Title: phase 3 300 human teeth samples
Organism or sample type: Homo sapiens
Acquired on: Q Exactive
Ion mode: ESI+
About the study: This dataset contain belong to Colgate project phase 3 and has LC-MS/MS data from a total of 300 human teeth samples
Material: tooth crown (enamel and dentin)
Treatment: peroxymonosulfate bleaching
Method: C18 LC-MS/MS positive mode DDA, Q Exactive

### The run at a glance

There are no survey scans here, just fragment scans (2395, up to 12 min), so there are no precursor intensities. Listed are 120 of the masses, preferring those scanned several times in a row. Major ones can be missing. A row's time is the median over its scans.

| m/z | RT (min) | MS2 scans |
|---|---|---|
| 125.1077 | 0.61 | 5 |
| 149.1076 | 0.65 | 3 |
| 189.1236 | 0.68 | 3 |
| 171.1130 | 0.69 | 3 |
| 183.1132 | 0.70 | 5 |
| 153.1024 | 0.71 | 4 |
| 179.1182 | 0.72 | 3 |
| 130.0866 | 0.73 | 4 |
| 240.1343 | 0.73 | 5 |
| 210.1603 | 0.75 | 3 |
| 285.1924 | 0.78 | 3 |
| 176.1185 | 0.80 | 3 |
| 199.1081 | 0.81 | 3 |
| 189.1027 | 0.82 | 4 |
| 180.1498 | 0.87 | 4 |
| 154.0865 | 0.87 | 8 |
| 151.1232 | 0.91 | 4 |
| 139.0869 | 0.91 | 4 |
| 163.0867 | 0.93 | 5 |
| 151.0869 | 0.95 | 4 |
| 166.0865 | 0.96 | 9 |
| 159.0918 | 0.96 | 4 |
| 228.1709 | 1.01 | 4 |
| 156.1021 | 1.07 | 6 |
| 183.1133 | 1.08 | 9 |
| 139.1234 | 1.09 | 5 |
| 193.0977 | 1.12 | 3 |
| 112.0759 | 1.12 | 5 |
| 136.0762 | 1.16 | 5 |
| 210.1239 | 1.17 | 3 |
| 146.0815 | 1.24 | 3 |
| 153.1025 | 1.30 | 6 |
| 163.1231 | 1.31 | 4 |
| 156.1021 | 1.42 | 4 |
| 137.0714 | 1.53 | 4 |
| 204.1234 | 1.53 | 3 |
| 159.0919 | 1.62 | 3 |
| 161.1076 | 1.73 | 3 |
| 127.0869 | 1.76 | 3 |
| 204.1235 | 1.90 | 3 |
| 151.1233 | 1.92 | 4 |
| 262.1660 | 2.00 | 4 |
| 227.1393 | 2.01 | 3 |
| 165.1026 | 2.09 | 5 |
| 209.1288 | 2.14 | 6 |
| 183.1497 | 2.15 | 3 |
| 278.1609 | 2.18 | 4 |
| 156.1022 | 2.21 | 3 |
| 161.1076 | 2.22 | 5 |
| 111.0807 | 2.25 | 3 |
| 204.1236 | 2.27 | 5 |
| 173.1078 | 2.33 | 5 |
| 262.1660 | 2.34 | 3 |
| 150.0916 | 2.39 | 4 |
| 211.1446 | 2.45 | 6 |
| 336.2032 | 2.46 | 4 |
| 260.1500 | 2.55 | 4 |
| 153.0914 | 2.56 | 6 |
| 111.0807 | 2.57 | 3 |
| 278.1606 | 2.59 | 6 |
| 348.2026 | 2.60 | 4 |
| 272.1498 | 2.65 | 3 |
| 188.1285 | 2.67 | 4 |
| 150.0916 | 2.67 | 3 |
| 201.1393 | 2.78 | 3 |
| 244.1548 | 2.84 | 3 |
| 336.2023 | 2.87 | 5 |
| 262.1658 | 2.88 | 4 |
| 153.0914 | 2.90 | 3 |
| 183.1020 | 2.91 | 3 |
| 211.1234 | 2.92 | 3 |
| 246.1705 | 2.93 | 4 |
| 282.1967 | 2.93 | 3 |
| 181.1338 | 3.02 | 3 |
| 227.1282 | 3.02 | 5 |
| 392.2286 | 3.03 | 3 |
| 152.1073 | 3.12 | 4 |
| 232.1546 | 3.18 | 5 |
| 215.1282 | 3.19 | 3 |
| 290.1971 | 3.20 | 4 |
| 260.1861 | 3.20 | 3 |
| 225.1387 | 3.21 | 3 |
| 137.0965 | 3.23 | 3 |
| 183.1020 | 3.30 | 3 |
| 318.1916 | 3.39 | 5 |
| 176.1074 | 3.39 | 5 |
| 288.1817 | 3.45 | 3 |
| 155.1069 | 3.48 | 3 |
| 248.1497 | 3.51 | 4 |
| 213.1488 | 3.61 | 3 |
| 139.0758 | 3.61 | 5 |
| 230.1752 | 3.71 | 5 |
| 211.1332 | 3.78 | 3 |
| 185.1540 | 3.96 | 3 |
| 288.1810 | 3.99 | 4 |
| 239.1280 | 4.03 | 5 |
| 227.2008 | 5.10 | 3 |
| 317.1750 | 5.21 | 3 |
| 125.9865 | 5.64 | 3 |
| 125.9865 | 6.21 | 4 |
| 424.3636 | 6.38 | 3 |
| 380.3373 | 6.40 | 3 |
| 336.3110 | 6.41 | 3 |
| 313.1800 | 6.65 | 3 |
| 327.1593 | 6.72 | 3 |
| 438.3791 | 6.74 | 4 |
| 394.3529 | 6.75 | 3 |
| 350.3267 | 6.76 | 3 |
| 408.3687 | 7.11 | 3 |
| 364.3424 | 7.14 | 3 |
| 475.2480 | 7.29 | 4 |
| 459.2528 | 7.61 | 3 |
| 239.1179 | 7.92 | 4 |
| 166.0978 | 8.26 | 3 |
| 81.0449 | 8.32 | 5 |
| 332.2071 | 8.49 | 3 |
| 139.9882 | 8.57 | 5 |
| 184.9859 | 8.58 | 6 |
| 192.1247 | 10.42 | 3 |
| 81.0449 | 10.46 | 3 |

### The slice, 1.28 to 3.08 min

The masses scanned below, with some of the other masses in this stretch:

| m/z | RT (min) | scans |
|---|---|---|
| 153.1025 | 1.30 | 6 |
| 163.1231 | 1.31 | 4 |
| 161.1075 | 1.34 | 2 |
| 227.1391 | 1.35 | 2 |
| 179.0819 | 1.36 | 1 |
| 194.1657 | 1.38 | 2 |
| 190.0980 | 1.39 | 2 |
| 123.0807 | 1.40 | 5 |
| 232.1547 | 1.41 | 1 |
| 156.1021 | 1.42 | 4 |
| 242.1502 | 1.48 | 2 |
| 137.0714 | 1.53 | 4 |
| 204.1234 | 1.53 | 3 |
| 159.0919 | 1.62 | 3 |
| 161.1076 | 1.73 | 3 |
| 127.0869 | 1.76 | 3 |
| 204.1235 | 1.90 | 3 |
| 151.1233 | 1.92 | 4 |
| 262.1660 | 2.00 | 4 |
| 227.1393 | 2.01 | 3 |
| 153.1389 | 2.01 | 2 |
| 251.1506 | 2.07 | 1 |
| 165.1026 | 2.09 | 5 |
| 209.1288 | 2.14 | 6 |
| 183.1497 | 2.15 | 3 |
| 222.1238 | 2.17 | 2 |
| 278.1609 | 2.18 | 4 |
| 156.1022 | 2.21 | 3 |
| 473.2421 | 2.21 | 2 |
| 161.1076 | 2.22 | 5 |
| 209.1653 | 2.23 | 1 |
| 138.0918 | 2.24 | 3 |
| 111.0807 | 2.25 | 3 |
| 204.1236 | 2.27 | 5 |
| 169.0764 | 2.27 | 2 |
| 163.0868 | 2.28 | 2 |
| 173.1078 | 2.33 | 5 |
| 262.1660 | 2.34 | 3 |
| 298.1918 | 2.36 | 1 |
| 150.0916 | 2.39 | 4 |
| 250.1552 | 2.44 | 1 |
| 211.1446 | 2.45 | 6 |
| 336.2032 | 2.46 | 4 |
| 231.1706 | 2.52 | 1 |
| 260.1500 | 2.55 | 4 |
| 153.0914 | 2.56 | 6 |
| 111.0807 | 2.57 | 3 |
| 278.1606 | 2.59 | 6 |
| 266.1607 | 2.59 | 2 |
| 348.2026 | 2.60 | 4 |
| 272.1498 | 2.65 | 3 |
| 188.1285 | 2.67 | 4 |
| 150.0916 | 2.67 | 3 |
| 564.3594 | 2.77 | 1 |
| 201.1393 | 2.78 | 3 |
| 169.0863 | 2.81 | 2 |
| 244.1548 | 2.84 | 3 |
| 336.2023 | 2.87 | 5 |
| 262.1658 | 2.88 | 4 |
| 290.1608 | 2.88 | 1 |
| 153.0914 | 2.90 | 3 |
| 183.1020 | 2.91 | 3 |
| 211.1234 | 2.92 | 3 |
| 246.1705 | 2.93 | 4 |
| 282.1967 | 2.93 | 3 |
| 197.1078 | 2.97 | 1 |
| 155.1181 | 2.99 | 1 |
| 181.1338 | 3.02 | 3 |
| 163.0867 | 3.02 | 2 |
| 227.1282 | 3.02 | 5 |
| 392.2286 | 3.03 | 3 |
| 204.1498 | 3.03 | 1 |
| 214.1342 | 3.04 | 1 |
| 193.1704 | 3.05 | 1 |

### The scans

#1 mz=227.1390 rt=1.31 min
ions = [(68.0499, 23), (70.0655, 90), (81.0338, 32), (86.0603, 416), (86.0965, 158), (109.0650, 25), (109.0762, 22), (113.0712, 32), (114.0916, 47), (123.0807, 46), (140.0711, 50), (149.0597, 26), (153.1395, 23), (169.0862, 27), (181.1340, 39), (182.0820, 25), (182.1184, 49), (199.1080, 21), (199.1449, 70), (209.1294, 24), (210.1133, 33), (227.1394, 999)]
[M+H]+ of C11H18N2O3; a weak lead is cyclo(L-Leu-L-4-Hyp), CC(C)CC1NC(=O)C2CC(O)CN2C1=O or something close to it. Confidence 0.58.
Chance of each structure for C11H18N2O3 [M+H]+: cyclo(L-Leu-L-4-Hyp), CC(C)CC1NC(=O)C2CC(O)CN2C1=O (0.20); CC(C)CC1NC(=O)C2C(O)CCN2C1=O (0.09); CCC(C)C1NC(=O)C2CC(O)CN2C1=O (0.04); none of these (0.67)
Peaks: 227.1394 = C11H19N2O3+ (precursor); 210.1133 = C11H16NO3+ (NH3 lost); 209.1294 = C11H17N2O2+ (H2O lost); 199.1449 = C10H19N2O2+ (CO lost); 199.1080 = C9H15N2O3+ (C2H4 lost); 182.1184 = C10H16NO2+ (CH3NO lost); 182.0820 = C9H12NO3+ (C2H7N lost); 181.1340 = C10H17N2O+ (CH2O2 lost); 169.0862 = C9H13O3+ (C2H6N2 lost); 153.1395 = C9H17N2+ (C2H2O3 lost); 149.0597 = C9H9O2+; 140.0711 = C7H10NO2+ (C4H9NO lost); 123.0807 = C8H11O+; 114.0916 = C6H12NO+; 113.0712 = C5H9N2O+; 109.0762 = C6H9N2+; 109.0650 = C7H9O+; 86.0965 = C5H12N+; 86.0603 = C4H8NO+; 81.0338 = C5H5O+; 70.0655 = C4H8N+; 68.0499 = C4H6N+

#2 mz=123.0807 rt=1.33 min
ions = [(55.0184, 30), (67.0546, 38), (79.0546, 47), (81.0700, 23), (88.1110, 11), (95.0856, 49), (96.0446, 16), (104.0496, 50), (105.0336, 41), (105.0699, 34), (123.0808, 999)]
C8H11O+; most likely C8H10O as [M+H]+. No structure assigned. Confidence 0.98.
Chance of each structure for C8H10O [M+H]+: 2,6-Xylenol, Cc1cccc(C)c1O (0.09); 2,4-dimethylphenol, Cc1ccc(O)c(C)c1 (0.03); 2-Phenylethanol, OCCc1ccccc1 (0.03); none of these (0.85)
Peaks: 123.0808 = C8H11O+ (precursor); 105.0699 = C8H9+ (H2O lost); 95.0856 = C7H11+ (CO lost); 81.0700 = C6H9+ (C2H2O lost); 79.0546 = C6H7+ (C2H4O lost); 67.0546 = C5H7+ (C3H4O lost); 55.0184 = C3H3O+ (C5H8 lost)

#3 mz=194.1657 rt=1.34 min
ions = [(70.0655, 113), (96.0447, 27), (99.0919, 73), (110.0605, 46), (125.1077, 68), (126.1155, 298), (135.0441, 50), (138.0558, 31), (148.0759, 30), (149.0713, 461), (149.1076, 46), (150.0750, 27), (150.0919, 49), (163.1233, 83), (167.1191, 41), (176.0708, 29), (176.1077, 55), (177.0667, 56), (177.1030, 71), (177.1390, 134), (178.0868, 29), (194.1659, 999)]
Mass differences fit NH3 to 177.1390, CH5N to 163.1233. Small ions: 163.1233 C10H15N2+, 149.1076 C9H13N2+, 125.1077 C7H13N2+, 99.0919 C5H11N2+, 70.0655 C4H8N+. No formula scored well. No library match.

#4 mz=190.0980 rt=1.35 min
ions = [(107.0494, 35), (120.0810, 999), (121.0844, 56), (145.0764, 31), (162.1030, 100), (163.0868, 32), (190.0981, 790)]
Ion formula C10H12N3O+; adduct and structure open. This scan alone may not settle the call. Confidence 0.94.
Peaks: 190.0981 = C10H12N3O+ (precursor); 162.1030 = C9H12N3+ (CO lost); 120.0810 = C8H10N+ (C2H2N2O lost)

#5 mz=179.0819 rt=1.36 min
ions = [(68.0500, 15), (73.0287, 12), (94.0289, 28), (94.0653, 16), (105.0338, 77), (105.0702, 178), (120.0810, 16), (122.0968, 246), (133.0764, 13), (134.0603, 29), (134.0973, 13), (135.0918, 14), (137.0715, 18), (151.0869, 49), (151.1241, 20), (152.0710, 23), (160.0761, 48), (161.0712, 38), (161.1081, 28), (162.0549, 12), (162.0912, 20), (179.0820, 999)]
Tentative composition C9H11N2O2+. Confidence 0.82.
Peaks: 179.0820 = C9H11N2O2+ (precursor); 162.0549 = C9H8NO2+ (NH3 lost); 161.0712 = C9H9N2O+ (H2O lost); 152.0710 = C8H10NO2+ (HCN lost); 151.0869 = C8H11N2O+ (CO lost); 137.0715 = C7H9N2O+ (C2H2O lost); 135.0918 = C8H11N2+ (CO2 lost); 134.0603 = C8H8NO+ (CH3NO lost); 133.0764 = C8H9N2+ (CH2O2 lost); 120.0810 = C8H10N+ (CHNO2 lost); 105.0702 = C8H9+ (CH2N2O2 lost); 105.0338 = C7H5O+ (C2H6N2O lost); 94.0653 = C6H8N+ (C3H3NO2 lost); 94.0289 = C5H4NO+ (C4H7NO lost); 73.0287 = C3H5O2+; 68.0500 = C4H6N+

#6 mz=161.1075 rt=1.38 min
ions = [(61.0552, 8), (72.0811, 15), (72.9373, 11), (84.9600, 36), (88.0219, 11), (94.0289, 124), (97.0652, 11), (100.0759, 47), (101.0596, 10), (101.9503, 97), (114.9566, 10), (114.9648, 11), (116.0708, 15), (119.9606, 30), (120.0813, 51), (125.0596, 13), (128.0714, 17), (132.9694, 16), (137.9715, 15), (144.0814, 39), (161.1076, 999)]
Tentative composition C10H13N2+.

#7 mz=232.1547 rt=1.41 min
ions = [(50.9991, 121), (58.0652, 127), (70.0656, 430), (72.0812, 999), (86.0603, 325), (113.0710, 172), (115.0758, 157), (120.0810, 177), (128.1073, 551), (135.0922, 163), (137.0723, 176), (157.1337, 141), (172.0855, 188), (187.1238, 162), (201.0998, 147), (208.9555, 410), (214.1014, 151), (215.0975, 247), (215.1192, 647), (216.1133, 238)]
Small ions: 157.1337 C8H17N2O+, 135.0922 C8H11N2+, 128.1073 C7H14NO+, 115.0758 C6H11O2+, 86.0603 C4H8NO+, 72.0812 C4H10N+, 70.0656 C4H8N+, 58.0652 C3H8N+. No formula scored well. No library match.

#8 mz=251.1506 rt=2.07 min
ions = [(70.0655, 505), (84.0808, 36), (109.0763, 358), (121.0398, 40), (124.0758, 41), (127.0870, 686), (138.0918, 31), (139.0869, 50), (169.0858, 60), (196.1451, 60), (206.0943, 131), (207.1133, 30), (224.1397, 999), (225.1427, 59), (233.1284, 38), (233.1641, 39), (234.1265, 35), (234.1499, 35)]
Tentative composition C12H19N4O2+. Confidence 0.77. Likely class: Carboxylic acids and derivatives.
Peaks: 224.1397 = C11H18N3O2+ (HCN lost); 196.1451 = C10H18N3O+ (C2HNO lost); 139.0869 = C7H11N2O+; 127.0870 = C6H11N2O+; 124.0758 = C7H10NO+; 109.0763 = C6H9N2+; 70.0655 = C4H8N+

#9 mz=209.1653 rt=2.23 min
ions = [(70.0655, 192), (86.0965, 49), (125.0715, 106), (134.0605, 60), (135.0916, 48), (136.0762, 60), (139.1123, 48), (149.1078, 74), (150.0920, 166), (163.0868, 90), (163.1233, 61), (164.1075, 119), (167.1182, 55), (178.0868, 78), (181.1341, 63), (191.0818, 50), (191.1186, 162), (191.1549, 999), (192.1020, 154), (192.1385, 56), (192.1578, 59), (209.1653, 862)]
Ion formula C12H21N2O+; adduct and structure open. Confidence 0.98.
Peaks: 209.1653 = C12H21N2O+ (precursor); 192.1385 = C12H18NO+ (NH3 lost); 191.1549 = C12H19N2+ (H2O lost); 181.1341 = C10H17N2O+ (C2H4 lost); 167.1182 = C9H15N2O+ (C3H6 lost); 164.1075 = C10H14NO+ (C2H7N lost); 163.1233 = C10H15N2+ (C2H6O lost); 150.0920 = C9H12NO+ (C3H9N lost); 149.1078 = C9H13N2+ (C3H8O lost); 139.1123 = C9H15O+ (C3H6N2 lost); 136.0762 = C8H10NO+ (C4H11N lost); 135.0916 = C8H11N2+ (C4H10O lost); 125.0715 = C6H9N2O+ (C6H12 lost); 86.0965 = C5H12N+; 70.0655 = C4H8N+

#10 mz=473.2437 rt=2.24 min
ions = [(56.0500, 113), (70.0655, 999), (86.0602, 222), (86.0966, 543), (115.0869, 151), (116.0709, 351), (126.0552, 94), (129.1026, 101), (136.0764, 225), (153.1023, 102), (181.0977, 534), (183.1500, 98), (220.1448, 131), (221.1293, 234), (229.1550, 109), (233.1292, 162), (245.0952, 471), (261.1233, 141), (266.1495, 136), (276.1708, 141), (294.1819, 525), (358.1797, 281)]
C21H37N4O6S+; most likely C21H36N4O6S as [M+H]+. No structure assigned. Confidence 0.93. Likely class: Polypeptides.
Chance of each structure for C21H36N4O6S [M+H]+: CC(C)CC(NC(=O)C1CCCN1C(=O)C(N)CCS(C)=O)C(=O)N1CCCC1C(=O)O (in silico) (0.15); CCC(C)C(NC(=O)C1CCCN1C(=O)C(N)CCS(C)=O)C(=O)N1CCCC1C(=O)O (in silico) (0.05); none of these (0.80)
Peaks: 358.1797 = C16H28N3O4S+; 294.1819 = C15H24N3O3+; 276.1708 = C15H22N3O2+; 266.1495 = C13H20N3O3+; 261.1233 = C14H17N2O3+; 233.1292 = C13H17N2O2+; 229.1550 = C11H21N2O3+; 221.1293 = C12H17N2O2+; 220.1448 = C12H18N3O+; 183.1500 = C10H19N2O+; 181.0977 = C9H13N2O2+; 153.1023 = C8H13N2O+; 136.0764 = C8H10NO+; 129.1026 = C6H13N2O+; 126.0552 = C6H8NO2+; 116.0709 = C5H10NO2+; 115.0869 = C5H11N2O+; 86.0966 = C5H12N+; 86.0602 = C4H8NO+; 70.0655 = C4H8N+; 56.0500 = C3H6N+

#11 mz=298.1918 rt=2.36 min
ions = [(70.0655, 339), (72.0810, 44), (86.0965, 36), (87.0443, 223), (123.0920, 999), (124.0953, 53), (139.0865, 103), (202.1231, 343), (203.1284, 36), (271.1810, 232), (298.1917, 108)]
Tentative composition C18H24N3O+. Confidence 0.85.
Peaks: 298.1917 = C18H24N3O+ (precursor); 271.1810 = C17H23N2O+ (HCN lost); 202.1231 = C13H16NO+ (C5H8N2 lost); 139.0865 = C7H11N2O+; 123.0920 = C7H11N2+; 72.0810 = C4H10N+; 70.0655 = C4H8N+

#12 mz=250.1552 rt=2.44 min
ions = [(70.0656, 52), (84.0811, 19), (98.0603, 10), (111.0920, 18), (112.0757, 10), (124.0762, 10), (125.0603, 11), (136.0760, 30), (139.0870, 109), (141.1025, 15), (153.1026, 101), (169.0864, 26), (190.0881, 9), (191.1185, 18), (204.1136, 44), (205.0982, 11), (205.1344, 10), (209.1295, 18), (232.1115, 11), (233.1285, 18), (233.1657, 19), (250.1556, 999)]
C13H20N3O2+; most likely C13H19N3O2 as [M+H]+. No structure assigned. Confidence 0.85.
Peaks: 250.1556 = C13H20N3O2+ (precursor); 233.1285 = C13H17N2O2+ (NH3 lost); 209.1295 = C11H17N2O2+ (C2H3N lost); 205.1344 = C12H17N2O+ (CH3NO lost); 205.0982 = C11H13N2O2+ (C2H7N lost); 204.1136 = C11H14N3O+ (C2H6O lost); 191.1185 = C11H15N2O+ (C2H5NO lost); 153.1026 = C8H13N2O+ (C5H7NO lost); 141.1025 = C7H13N2O+; 139.0870 = C7H11N2O+; 136.0760 = C8H10NO+; 125.0603 = C7H9O2+; 124.0762 = C7H10NO+; 112.0757 = C6H10NO+; 111.0920 = C6H11N2+; 98.0603 = C5H8NO+; 84.0811 = C5H10N+; 70.0656 = C4H8N+

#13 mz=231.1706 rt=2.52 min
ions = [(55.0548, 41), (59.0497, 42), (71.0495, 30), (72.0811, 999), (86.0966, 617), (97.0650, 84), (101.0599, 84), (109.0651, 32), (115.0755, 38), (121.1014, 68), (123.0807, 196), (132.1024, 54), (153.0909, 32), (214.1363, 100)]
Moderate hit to ValylIsoleucine, CCC(C)C(NC(=O)C(N)C(C)C)C(=O)O; C11H22N2O3 as [M+H]+. The formula is firmer than the structure.
Peaks: 132.1024 = C6H14NO2+ (C5H9NO lost); 86.0966 = C5H12N+; 72.0811 = C4H10N+; 55.0548 = C4H7+

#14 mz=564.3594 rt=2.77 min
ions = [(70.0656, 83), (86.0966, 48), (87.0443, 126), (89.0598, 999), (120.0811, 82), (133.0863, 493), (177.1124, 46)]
Ion formula C24H54NO13+; adduct and structure open. Confidence 1.00. Likely class: Organooxygen compounds.
Peaks: 177.1124 = C8H17O4+; 133.0863 = C6H13O3+; 89.0598 = C4H9O2+; 87.0443 = C4H7O2+

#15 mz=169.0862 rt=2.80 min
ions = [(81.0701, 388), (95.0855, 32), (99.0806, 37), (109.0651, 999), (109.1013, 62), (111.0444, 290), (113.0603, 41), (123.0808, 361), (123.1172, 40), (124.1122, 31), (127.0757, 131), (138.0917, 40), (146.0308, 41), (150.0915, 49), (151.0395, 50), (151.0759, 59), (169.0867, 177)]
Ion formula C9H13O3+; adduct and structure open. Confidence 1.00.
Peaks: 169.0867 = C9H13O3+ (precursor); 151.0759 = C9H11O2+ (H2O lost); 127.0757 = C7H11O2+ (C2H2O lost); 123.0808 = C8H11O+ (CH2O2 lost); 113.0603 = C6H9O2+ (C3H4O lost); 111.0444 = C6H7O2+ (C3H6O lost); 109.0651 = C7H9O+ (C2H4O2 lost); 81.0701 = C6H9+ (C3H4O3 lost)

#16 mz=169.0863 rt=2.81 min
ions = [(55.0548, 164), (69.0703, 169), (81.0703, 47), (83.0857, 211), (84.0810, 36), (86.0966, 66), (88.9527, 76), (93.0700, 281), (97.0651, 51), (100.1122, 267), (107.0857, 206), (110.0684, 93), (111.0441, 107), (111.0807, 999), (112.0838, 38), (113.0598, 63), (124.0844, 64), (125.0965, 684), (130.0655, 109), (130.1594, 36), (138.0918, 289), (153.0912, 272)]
Ion formula C9H13O3+; adduct and structure open. Confidence 1.00.
Peaks: 125.0965 = C8H13O+ (CO2 lost); 113.0598 = C6H9O2+ (C3H4O lost); 111.0807 = C7H11O+ (C2H2O2 lost); 111.0441 = C6H7O2+ (C3H6O lost); 107.0857 = C8H11+ (CH2O3 lost); 97.0651 = C6H9O+ (C3H4O2 lost); 93.0700 = C7H9+ (C2H4O3 lost); 83.0857 = C6H11+ (C3H2O3 lost); 81.0703 = C6H9+ (C3H4O3 lost); 69.0703 = C5H9+; 55.0548 = C4H7+

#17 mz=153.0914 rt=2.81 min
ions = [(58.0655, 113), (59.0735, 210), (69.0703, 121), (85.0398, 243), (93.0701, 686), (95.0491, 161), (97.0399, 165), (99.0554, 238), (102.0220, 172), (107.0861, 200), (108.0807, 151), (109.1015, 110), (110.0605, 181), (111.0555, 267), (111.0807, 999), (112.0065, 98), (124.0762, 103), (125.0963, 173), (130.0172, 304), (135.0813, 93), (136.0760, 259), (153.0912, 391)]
Ion formula C9H13O2+; adduct and structure open. Confidence 1.00.
Peaks: 153.0912 = C9H13O2+ (precursor); 135.0813 = C9H11O+ (H2O lost); 125.0963 = C8H13O+ (CO lost); 111.0807 = C7H11O+ (C2H2O lost); 109.1015 = C8H13+ (CO2 lost); 107.0861 = C8H11+ (CH2O2 lost); 95.0491 = C6H7O+ (C3H6O lost); 93.0701 = C7H9+ (C2H4O2 lost); 69.0703 = C5H9+ (C4H4O2 lost)

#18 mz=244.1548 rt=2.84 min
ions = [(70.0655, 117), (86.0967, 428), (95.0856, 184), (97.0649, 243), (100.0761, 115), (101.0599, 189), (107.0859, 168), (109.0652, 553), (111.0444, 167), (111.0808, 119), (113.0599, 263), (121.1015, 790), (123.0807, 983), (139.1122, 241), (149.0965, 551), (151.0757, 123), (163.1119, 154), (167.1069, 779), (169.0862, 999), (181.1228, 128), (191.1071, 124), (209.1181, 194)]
Ion formula C12H22NO4+; adduct and structure open. Confidence 1.00.
Peaks: 209.1181 = C12H17O3+ (H2O + NH3 lost); 191.1071 = C12H15O2+ (2 H2O + NH3 lost); 181.1228 = C11H17O2+ (CH5NO2 lost); 169.0862 = C9H13O3+ (C3H9NO lost); 167.1069 = C10H15O2+ (C2H7NO2 lost); 163.1119 = C11H15O+; 151.0757 = C9H11O2+; 149.0965 = C10H13O+; 139.1122 = C9H15O+; 123.0807 = C8H11O+; 121.1015 = C9H13+; 113.0599 = C6H9O2+; 111.0808 = C7H11O+; 111.0444 = C6H7O2+; 109.0652 = C7H9O+; 107.0859 = C8H11+; 101.0599 = C5H9O2+; 97.0649 = C6H9O+; 95.0856 = C7H11+

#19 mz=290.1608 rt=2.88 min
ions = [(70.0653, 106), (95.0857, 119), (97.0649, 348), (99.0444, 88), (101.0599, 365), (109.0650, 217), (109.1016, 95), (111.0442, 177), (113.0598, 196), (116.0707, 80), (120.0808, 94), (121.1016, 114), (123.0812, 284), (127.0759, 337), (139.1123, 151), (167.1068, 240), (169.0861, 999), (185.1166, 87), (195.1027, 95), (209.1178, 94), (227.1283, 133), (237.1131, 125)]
C13H24NO6+; most likely C13H20O6 as [M+NH4]+. No structure assigned. Confidence 0.91.
Peaks: 237.1131 = C13H17O4+ (2 H2O + NH3 lost); 227.1283 = C12H19O4+ (CH5NO2 lost); 209.1178 = C12H17O3+; 195.1027 = C11H15O3+; 185.1166 = C10H17O3+; 169.0861 = C9H13O3+; 167.1068 = C10H15O2+; 139.1123 = C9H15O+; 127.0759 = C7H11O2+; 123.0812 = C8H11O+; 121.1016 = C9H13+; 113.0598 = C6H9O2+; 111.0442 = C6H7O2+; 109.1016 = C8H13+; 109.0650 = C7H9O+; 101.0599 = C5H9O2+; 99.0444 = C5H7O2+; 97.0649 = C6H9O+; 95.0857 = C7H11+

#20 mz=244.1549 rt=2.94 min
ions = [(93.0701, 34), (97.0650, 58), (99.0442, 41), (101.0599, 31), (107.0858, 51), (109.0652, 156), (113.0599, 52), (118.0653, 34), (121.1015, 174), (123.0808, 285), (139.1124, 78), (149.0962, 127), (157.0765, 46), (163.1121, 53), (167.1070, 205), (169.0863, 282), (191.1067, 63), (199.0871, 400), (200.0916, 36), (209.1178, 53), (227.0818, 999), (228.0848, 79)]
C12H22NO4+; most likely C12H18O4 as [M+NH4]+. No structure assigned.

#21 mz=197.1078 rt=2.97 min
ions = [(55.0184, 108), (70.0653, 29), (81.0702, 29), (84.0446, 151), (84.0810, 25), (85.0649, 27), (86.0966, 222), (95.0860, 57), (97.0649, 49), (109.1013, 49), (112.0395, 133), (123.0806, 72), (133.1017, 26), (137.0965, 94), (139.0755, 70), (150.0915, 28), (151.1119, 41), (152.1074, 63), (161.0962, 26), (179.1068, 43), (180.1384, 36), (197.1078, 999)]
Tentative composition C13H13N2+. Another ion of the same compound would help confirm this.

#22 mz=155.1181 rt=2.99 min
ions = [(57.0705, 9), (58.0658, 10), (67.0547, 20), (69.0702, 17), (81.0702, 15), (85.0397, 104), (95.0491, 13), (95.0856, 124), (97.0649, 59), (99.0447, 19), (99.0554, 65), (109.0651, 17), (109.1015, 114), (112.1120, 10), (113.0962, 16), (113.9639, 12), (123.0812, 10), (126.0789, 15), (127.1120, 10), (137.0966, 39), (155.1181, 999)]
C8H15N2O+; most likely C8H14N2O as [M+H]+. No structure assigned. Confidence 0.88.
Chance of each structure for C8H14N2O [M+H]+: 4-pentyl-1,3-dihydroimidazol-2-one, CCCCCc1c[nH]c(=O)[nH]1 (0.13); none of these (0.87)
Peaks: 155.1181 = C8H15N2O+ (precursor); 113.0962 = C7H13O+ (CH2N2 lost); 112.1120 = C7H14N+ (HNCO lost); 109.0651 = C7H9O+ (CH6N2 lost); 99.0554 = C4H7N2O+ (C4H8 lost); 97.0649 = C6H9O+ (C2H6N2 lost); 95.0856 = C7H11+ (CH4N2O lost); 95.0491 = C6H7O+ (C2H8N2 lost); 85.0397 = C3H5N2O+ (C5H10 lost); 81.0702 = C6H9+ (C2H6N2O lost); 69.0702 = C5H9+ (C3H6N2O lost); 67.0547 = C5H7+ (C3H8N2O lost); 58.0658 = C3H8N+ (C5H7NO lost); 57.0705 = C4H9+ (C4H6N2O lost)

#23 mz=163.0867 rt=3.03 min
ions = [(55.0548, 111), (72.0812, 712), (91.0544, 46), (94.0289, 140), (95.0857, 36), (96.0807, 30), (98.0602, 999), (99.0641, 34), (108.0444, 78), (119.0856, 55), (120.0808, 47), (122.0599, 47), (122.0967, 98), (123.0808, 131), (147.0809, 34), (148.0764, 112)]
Tentative composition C9H11N2O+. Confidence 0.79.
Peaks: 123.0808 = C8H11O+ (CN2 lost); 122.0599 = C7H8NO+ (C2H3N lost); 120.0808 = C8H10N+ (HNCO lost); 108.0444 = C6H6NO+ (C3H5N lost); 98.0602 = C5H8NO+ (C4H3N lost); 94.0289 = C5H4NO+ (C4H7N lost); 91.0544 = C7H7+ (C2H4N2O lost); 55.0548 = C4H7+

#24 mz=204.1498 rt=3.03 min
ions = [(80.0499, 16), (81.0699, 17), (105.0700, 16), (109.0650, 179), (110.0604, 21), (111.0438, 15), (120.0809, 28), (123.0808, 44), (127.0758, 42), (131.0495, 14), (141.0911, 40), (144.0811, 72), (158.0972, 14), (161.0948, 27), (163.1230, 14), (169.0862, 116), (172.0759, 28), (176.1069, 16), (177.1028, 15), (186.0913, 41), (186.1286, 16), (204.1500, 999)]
Small ions: 163.1230 C10H15N2+, 144.0811 C10H10N+, 120.0809 C8H10N+, 105.0700 C8H9+, 81.0699 C6H9+, 80.0499 C5H6N+. No formula scored well. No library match.

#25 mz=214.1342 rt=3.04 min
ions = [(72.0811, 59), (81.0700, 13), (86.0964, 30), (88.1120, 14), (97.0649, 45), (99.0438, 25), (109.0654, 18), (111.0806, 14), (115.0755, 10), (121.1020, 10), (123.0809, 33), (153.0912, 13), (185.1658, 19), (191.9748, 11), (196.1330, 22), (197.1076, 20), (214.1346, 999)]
Tentative composition C13H16N3+. This scan alone may not settle the call.

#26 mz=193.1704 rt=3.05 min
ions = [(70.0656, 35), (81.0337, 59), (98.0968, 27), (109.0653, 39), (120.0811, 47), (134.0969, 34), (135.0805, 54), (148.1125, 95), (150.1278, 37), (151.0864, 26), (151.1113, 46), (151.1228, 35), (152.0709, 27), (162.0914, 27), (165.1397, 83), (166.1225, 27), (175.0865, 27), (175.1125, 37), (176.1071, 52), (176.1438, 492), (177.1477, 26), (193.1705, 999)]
C12H21N2+; most likely C12H20N2 as [M+H]+. No structure assigned. Confidence 0.76.
Peaks: 193.1705 = C12H21N2+ (precursor); 176.1438 = C12H18N+ (NH3 lost); 165.1397 = C10H17N2+ (C2H4 lost); 151.1228 = C9H15N2+ (C3H6 lost); 150.1278 = C10H16N+ (C2H5N lost); 148.1125 = C10H14N+ (C2H7N lost); 134.0969 = C9H12N+ (C3H9N lost); 120.0811 = C8H10N+ (C4H11N lost); 98.0968 = C6H12N+ (C6H9N lost); 70.0656 = C4H8N+

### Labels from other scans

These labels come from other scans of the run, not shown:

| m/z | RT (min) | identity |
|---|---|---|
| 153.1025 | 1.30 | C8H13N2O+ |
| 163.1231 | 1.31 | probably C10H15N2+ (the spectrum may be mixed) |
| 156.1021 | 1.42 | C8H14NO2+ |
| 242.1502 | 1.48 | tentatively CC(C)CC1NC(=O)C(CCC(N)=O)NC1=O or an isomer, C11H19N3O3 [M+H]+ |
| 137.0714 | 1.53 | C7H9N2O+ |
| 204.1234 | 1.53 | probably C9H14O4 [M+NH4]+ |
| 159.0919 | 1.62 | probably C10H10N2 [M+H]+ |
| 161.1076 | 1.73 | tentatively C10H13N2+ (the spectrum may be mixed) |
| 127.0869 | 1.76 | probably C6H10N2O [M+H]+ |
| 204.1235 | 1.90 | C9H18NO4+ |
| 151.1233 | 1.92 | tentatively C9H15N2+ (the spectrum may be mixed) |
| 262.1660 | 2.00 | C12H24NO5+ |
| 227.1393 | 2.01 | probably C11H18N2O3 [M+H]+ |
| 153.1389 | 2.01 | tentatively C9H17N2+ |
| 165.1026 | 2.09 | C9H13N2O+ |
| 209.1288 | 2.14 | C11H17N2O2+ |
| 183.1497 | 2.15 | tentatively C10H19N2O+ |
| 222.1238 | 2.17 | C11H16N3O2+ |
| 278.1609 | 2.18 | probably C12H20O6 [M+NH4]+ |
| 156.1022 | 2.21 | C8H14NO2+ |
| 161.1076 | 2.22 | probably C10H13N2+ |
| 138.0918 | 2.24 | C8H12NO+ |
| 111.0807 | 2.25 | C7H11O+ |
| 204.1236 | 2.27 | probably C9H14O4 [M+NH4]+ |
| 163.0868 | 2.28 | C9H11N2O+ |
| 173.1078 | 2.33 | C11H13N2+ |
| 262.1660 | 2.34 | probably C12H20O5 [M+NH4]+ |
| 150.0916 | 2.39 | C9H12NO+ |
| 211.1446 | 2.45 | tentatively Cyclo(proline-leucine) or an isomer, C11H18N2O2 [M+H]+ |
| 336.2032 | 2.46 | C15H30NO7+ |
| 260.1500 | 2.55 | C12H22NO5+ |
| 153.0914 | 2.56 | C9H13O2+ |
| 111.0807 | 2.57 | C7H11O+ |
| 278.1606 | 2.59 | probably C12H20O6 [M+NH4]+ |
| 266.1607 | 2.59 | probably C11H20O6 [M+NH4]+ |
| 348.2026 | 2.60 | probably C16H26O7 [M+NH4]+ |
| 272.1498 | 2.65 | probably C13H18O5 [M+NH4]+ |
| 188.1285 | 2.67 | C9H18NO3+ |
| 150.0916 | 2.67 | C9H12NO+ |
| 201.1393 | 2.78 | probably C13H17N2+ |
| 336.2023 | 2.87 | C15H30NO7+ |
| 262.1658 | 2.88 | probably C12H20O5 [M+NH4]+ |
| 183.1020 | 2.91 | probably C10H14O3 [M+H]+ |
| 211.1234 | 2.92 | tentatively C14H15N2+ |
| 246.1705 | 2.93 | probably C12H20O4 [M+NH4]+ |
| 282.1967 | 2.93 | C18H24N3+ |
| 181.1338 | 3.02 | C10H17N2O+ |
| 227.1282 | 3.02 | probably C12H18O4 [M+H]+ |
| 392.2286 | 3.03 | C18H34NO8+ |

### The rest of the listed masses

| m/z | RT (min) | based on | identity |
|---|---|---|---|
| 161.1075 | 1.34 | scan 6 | tentatively C10H13N2+ |
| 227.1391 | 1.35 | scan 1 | tentatively cyclo(L-Leu-L-4-Hyp) or an isomer, C11H18N2O3 [M+H]+ |
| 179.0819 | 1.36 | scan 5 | tentatively C9H11N2O2+ |
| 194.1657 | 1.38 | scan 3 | no label |
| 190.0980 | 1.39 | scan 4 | probably C10H12N3O+ |
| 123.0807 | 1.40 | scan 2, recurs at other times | probably C8H10O [M+H]+ (perhaps background, or a peak's tail) |
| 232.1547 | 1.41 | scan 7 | no label |
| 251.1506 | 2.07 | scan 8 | tentatively C12H19N4O2+ |
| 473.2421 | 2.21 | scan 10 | probably C21H36N4O6S [M+H]+ |
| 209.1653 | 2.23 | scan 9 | C12H21N2O+ |
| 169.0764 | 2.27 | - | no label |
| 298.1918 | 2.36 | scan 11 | tentatively C18H24N3O+ |
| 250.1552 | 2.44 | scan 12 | probably C13H19N3O2 [M+H]+ |
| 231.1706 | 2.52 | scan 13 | tentatively ValylIsoleucine or an isomer, C11H22N2O3 [M+H]+ |
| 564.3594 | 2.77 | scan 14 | C24H54NO13+ |
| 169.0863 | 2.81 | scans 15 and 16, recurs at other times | C9H13O3+ (perhaps background, or a peak's tail) |
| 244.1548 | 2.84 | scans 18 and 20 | probably C12H18O4 [M+NH4]+ |
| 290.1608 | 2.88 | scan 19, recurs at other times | probably C13H20O6 [M+NH4]+ (perhaps background, or a peak's tail) |
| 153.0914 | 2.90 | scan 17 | C9H13O2+ |
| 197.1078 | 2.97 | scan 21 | tentatively C13H13N2+ |
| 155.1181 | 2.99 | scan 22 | probably C8H14N2O [M+H]+ |
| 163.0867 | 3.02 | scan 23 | tentatively C9H11N2O+ |
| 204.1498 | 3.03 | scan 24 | no label |
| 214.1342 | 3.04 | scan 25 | tentatively C13H16N3+ |
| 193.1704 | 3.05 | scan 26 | probably C12H20N2 [M+H]+ |